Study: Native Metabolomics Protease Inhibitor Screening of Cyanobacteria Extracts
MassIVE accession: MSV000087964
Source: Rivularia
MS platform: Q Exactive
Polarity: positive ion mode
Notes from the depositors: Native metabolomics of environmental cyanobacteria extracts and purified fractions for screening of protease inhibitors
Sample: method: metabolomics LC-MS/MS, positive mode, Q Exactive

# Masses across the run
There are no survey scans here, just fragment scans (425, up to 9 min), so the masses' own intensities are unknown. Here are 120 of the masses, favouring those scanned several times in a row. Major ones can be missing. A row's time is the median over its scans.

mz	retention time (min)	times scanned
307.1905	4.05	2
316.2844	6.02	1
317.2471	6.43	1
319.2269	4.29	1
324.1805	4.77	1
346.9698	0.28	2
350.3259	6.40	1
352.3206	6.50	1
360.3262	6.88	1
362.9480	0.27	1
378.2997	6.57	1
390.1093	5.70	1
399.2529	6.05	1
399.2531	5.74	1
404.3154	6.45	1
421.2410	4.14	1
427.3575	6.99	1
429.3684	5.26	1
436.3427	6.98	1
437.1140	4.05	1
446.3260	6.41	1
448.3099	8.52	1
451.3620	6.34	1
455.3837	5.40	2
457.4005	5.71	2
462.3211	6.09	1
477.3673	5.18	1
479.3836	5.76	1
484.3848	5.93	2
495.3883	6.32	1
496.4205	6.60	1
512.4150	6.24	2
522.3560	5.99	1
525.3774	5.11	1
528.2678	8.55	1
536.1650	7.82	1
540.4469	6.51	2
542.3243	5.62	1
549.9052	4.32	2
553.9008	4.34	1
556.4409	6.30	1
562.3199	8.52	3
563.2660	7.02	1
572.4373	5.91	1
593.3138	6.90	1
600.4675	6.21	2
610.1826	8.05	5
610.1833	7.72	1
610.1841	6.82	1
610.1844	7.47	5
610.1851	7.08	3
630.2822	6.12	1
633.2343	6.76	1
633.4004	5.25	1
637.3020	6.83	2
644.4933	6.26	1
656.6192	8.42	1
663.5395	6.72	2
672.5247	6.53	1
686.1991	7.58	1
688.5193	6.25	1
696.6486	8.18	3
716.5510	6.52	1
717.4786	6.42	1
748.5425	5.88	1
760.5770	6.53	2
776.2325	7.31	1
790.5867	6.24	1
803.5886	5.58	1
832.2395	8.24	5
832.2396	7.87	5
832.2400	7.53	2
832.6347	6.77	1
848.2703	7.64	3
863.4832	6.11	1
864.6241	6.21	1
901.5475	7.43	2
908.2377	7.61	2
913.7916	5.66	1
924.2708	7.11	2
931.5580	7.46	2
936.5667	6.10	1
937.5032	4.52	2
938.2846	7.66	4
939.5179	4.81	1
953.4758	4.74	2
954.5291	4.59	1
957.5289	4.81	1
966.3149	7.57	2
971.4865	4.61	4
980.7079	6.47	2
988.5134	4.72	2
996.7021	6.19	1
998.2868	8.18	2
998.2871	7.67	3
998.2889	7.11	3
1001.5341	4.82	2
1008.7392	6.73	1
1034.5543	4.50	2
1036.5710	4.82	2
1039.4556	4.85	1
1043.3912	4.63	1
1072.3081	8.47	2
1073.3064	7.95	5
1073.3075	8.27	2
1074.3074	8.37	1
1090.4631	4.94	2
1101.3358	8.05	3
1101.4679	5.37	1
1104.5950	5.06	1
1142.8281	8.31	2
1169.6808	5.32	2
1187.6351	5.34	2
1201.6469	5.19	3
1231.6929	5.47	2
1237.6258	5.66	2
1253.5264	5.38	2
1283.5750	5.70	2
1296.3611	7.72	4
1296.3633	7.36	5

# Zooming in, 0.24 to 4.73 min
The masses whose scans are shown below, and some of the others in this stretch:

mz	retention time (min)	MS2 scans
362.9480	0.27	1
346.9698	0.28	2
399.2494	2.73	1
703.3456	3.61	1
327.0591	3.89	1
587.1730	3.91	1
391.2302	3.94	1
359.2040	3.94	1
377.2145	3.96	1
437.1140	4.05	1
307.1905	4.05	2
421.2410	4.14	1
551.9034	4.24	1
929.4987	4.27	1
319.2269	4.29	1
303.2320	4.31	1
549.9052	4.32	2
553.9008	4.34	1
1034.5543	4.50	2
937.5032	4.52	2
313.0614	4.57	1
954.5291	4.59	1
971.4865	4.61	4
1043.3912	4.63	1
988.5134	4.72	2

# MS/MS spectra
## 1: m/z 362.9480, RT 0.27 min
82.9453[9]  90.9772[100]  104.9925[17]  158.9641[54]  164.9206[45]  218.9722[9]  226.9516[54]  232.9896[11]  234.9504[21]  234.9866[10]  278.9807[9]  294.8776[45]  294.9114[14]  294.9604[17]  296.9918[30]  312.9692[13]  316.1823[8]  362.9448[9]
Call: Likely inorganic or metal-containing ion.

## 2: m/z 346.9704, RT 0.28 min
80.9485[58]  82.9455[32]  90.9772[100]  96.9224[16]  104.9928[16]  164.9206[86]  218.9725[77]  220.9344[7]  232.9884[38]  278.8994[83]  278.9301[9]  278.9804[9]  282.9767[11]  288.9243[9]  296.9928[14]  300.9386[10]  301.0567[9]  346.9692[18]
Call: Likely inorganic or metal-containing ion.

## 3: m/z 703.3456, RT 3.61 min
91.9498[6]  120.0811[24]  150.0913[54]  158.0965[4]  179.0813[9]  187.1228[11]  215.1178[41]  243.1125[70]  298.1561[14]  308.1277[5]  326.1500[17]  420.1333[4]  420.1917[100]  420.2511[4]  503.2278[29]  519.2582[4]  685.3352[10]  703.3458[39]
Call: Formula candidates: C36H51N2O12+ 0.15. Low-mass fragments fit 120.0811 C8H10N+.

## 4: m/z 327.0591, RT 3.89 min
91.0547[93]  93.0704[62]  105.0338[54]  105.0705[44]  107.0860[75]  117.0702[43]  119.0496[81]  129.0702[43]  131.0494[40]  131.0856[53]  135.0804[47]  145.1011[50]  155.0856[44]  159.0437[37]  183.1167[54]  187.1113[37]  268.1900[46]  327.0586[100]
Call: Low-mass fragments fit 117.0702 C9H9+, 107.0860 C8H11+, 105.0705 C8H9+, 93.0704 C7H9+, 91.0547 C7H7+.

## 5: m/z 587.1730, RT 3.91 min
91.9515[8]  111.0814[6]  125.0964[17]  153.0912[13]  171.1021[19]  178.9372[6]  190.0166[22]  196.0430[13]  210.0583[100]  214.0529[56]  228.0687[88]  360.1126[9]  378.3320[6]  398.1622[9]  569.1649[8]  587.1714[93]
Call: Formula candidates: C25H35N2O10S2+ 0.18. Low-mass fragments fit 111.0814 C7H11O+.

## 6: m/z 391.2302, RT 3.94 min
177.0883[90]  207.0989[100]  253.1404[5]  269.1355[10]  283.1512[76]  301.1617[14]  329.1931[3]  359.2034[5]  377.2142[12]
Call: [M+H]+ of Hexa(methoxymethyl)melamine (C15H30N6O6); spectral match. COCN(COC)c1nc(N(COC)COC)nc(N(COC)COC)n1.
Assigned peaks: 253.1404 C9H21N2O6+; 301.1617 C11H21N6O4+ (loss of C4H10O2); 329.1931 C13H25N6O4+ (loss of C2H6O2); 359.2034 C14H27N6O5+ (loss of CH4O); 377.2142 C14H29N6O6+ (loss of CH2)

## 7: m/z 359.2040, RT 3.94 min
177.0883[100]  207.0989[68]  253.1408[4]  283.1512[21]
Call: Ion formula C14H27N6O5+; adduct and structure open.
Assigned peaks: 207.0989 C7H15N2O5+; 253.1408 C10H17N6O2+; 283.1512 C11H19N6O3+ (loss of C3H8O2)

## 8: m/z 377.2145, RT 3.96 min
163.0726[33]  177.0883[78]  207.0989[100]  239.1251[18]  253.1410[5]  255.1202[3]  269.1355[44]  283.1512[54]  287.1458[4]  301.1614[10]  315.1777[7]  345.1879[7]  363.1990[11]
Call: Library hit: N(CO)(COC)c1nc(N(COC)COC)nc(N(COC)COC)n1; C14H28N6O6; [M+H]+.
Assigned peaks: 239.1251 C8H19N2O6+; 253.1410 C9H21N2O6+; 283.1512 C11H19N6O3+; 287.1458 C10H19N6O4+ (loss of C4H10O2); 301.1614 C11H21N6O4+ (loss of C3H8O2)

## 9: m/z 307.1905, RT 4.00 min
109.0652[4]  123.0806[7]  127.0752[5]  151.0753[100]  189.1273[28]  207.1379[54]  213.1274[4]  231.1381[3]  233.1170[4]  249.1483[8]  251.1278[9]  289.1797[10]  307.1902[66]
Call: Ion formula C18H27O4+; adduct and structure open.
Assigned peaks: 123.0806 C8H11O+; 127.0752 C7H11O2+; 151.0753 C9H11O2+; 189.1273 C13H17O+; 207.1379 C13H19O2+; 213.1274 C15H17O+; 249.1483 C15H21O3+ (loss of C3H6O); 251.1278 C14H19O4+ (loss of C4H8); 289.1797 C18H25O3+ (loss of H2O); 307.1902 C18H27O4+ precursor

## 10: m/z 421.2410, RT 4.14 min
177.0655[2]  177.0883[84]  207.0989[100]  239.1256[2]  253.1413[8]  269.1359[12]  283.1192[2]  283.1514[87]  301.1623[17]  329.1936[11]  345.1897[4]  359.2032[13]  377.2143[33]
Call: [M+H]+ of C16H32N6O7, probably COCOCN(COC)c1nc(N(COC)COC)nc(N(COC)COC)n1.
Assigned peaks: 253.1413 C9H21N2O6+; 269.1359 C9H21N2O7+; 283.1514 C10H23N2O7+; 301.1623 C11H21N6O4+; 329.1936 C13H25N6O4+ (loss of C3H8O3); 345.1897 C13H25N6O5+ (piece *N(COC)c1nc(N(COC)COC)nc(N(COC)COC)n1); 359.2032 C14H27N6O5+ (piece *CN(COC)c1nc(N(COC)COC)nc(N(COC)COC)n1); 377.2143 C14H29N6O6+ (loss of C2H4O)
Chance of each structure for C16H32N6O7 [M+H]+: COCOCN(COC)c1nc(N(COC)COC)nc(N(COC)COC)n1 0.75; something else 0.25

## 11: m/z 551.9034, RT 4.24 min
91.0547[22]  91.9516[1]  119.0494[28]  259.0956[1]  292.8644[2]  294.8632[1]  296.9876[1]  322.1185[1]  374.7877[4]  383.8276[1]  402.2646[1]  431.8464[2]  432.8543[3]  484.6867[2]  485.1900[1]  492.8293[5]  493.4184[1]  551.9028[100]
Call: Precursor loses C3H9N to 492.8293. Low-mass fragments fit 91.0547 C7H7+.

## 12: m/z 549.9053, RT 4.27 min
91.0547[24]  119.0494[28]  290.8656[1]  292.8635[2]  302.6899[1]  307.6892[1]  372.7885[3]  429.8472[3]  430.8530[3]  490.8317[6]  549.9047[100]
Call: Precursor loses C3H9N to 490.8317. Low-mass fragments fit 91.0547 C7H7+.

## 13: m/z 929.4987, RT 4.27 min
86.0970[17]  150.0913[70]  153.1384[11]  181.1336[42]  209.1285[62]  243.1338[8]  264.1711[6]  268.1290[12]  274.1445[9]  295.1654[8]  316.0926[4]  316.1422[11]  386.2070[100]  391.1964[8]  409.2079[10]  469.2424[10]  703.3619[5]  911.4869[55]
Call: Low-mass fragments fit 153.1384 C9H17N2+, 86.0970 C5H12N+.

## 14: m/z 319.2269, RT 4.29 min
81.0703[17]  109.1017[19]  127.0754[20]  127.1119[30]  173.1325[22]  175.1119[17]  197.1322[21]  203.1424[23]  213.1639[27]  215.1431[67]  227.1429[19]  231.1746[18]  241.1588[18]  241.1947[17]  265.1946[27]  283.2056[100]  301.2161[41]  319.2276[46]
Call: Ion formula C20H31O3+; adduct and structure open.
Assigned peaks: 81.0703 C6H9+; 109.1017 C8H13+; 127.0754 C7H11O2+; 127.1119 C8H15O+; 173.1325 C13H17+; 175.1119 C12H15O+; 213.1639 C16H21+; 215.1431 C15H19O+; 231.1746 C16H23O+ (loss of C4H8O2); 241.1588 C17H21O+; 241.1947 C18H25+ (loss of C2H6O3); 265.1946 C20H25+ (loss of 3 H2O); 283.2056 C20H27O+ (loss of 2 H2O); 301.2161 C20H29O2+ (loss of H2O); 319.2276 C20H31O3+ precursor

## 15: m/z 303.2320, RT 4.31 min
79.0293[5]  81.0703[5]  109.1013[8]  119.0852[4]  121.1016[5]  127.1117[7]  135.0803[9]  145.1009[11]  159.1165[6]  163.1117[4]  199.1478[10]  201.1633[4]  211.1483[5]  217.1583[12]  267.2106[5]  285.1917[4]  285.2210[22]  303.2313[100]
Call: Ion formula C20H31O2+; adduct and structure open.
Assigned peaks: 81.0703 C6H9+; 109.1013 C8H13+; 119.0852 C9H11+; 121.1016 C9H13+; 127.1117 C8H15O+; 135.0803 C9H11O+; 145.1009 C11H13+; 159.1165 C12H15+; 163.1117 C11H15O+; 199.1478 C15H19+; 201.1633 C15H21+; 217.1583 C15H21O+ (loss of C5H10O); 267.2106 C20H27+ (loss of 2 H2O); 285.2210 C20H29O+ (loss of H2O); 303.2313 C20H31O2+ precursor

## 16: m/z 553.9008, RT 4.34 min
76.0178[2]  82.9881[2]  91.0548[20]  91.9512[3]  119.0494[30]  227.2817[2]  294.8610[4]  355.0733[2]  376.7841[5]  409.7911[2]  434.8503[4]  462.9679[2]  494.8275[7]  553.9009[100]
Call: Precursor loses C3H9N to 494.8275. Low-mass fragments fit 91.0548 C7H7+.

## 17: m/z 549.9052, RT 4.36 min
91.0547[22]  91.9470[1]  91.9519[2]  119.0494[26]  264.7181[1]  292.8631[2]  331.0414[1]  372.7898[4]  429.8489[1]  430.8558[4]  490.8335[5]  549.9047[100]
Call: Precursor loses C3H9N to 490.8335. Low-mass fragments fit 91.0547 C7H7+.

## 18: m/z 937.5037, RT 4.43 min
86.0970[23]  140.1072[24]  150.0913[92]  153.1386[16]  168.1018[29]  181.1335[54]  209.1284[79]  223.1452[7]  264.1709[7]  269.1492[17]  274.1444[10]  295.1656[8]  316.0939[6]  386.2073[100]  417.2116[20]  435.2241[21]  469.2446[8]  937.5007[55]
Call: Ion formula probably C47H69N8O12+.
Assigned peaks: 86.0970 C5H12N+; 140.1072 C8H14NO+; 150.0913 C9H12NO+; 153.1386 C9H17N2+; 168.1018 C9H14NO2+; 181.1335 C10H17N2O+; 209.1284 C11H17N2O2+; 223.1452 C12H19N2O2+; 264.1709 C14H22N3O2+; 274.1444 C16H20NO3+; 295.1656 C15H23N2O4+; 937.5007 C47H69N8O12+ precursor

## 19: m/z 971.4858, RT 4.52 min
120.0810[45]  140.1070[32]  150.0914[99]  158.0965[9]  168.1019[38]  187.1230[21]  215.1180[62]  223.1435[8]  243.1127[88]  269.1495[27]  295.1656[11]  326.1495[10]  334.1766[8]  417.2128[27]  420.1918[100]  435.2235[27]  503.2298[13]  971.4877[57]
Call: C50H67N8O12+; most likely C50H66N8O12 as [M+H]+. No structure assigned.
Assigned peaks: 120.0810 C8H10N+; 140.1070 C8H14NO+; 150.0914 C9H12NO+; 158.0965 C11H12N+; 168.1019 C9H14NO2+; 187.1230 C12H15N2+; 215.1180 C13H15N2O+; 243.1127 C14H15N2O2+; 295.1656 C15H23N2O4+; 334.1766 C17H24N3O4+; 971.4877 C50H67N8O12+ precursor

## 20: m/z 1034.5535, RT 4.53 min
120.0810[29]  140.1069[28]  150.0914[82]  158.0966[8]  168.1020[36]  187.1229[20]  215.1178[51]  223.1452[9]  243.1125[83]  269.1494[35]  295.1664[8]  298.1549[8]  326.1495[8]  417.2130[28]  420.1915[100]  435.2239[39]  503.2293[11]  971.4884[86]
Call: Low-mass fragments fit 158.0966 C11H12N+, 120.0810 C8H10N+.

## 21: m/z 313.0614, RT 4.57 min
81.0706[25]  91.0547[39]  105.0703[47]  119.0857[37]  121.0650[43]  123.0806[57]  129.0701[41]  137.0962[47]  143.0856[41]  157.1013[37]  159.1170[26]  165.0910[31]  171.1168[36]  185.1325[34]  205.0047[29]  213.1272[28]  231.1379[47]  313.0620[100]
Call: Low-mass fragments fit 143.0856 C11H11+, 129.0701 C10H9+, 105.0703 C8H9+, 91.0547 C7H7+, 81.0706 C6H9+.

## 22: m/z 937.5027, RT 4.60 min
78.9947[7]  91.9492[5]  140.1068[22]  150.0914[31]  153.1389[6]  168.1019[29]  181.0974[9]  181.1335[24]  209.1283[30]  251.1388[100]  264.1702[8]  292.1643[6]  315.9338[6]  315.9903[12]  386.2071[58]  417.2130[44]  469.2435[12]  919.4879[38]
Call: Ion formula probably C47H69N8O12+.
Assigned peaks: 140.1068 C8H14NO+; 150.0914 C9H12NO+; 153.1389 C9H17N2+; 168.1019 C9H14NO2+; 181.0974 C9H13N2O2+; 181.1335 C10H17N2O+; 209.1283 C11H17N2O2+

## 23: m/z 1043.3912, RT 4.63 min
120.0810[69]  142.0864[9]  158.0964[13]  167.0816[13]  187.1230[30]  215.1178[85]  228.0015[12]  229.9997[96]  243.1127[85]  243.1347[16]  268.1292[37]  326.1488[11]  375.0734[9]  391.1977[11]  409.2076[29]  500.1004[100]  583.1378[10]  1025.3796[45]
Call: Precursor loses H2O to 1025.3796. Low-mass fragments fit 158.0964 C11H12N+, 120.0810 C8H10N+.

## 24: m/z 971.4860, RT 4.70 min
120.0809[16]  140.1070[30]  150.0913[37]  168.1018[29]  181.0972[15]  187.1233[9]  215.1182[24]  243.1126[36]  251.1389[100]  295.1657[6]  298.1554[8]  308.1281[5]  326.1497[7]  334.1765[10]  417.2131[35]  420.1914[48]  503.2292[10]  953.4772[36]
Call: C50H67N8O12+; most likely C50H66N8O12 as [M+H]+. No structure assigned. Likely class: Peptidomimetics. This scan alone may not settle the call.
Assigned peaks: 120.0809 C8H10N+; 140.1070 C8H14NO+; 150.0913 C9H12NO+; 168.1018 C9H14NO2+; 181.0972 C9H13N2O2+; 187.1233 C12H15N2+; 215.1182 C13H15N2O+; 251.1389 C13H19N2O3+; 295.1657 C15H23N2O4+; 298.1554 C17H20N3O2+; 334.1765 C17H24N3O4+; 953.4772 C50H65N8O11+ (loss of H2O)

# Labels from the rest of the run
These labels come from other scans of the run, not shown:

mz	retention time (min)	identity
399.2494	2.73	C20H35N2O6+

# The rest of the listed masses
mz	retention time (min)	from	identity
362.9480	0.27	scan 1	probably an inorganic or metal-containing ion
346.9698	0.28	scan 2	probably an inorganic or metal-containing ion
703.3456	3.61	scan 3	unknown
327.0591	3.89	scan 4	unknown
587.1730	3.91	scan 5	unknown
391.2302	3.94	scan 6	putatively Hexa(methoxymethyl)melamine, C15H30N6O6 [M+H]+, usually a lab contaminant
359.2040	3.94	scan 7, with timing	probably [M+H-H2O]+ of the molecule that gives 377.2145 (putatively COCN(CO)c1nc(N(COC)COC)nc(N(COC)COC)n1), usually a lab contaminant
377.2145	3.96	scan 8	putatively COCN(CO)c1nc(N(COC)COC)nc(N(COC)COC)n1, C14H28N6O6 [M+H]+, usually a lab contaminant
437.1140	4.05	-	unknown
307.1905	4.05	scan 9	C18H27O4+
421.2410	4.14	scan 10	likely COCOCN(COC)c1nc(N(COC)COC)nc(N(COC)COC)n1, C16H32N6O7 [M+H]+, usually a lab contaminant
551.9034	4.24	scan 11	unknown
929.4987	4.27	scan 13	unknown
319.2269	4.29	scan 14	C20H31O3+
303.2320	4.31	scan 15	C20H31O2+
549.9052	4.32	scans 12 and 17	unknown
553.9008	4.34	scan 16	unknown
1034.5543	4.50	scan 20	unknown
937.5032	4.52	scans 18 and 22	tentatively C47H69N8O12+
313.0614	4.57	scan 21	unknown
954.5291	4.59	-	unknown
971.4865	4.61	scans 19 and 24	probably C50H66N8O12 [M+H]+
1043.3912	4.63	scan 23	unknown
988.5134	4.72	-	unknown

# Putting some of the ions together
- At 3.96 min, 2 masses probably come from one molecule, putatively COCN(CO)c1nc(N(COC)COC)nc(N(COC)COC)n1 (C14H28N6O6), usually a lab contaminant: 377.2145 [M+H]+ and 359.2040 [M+H-H2O]+.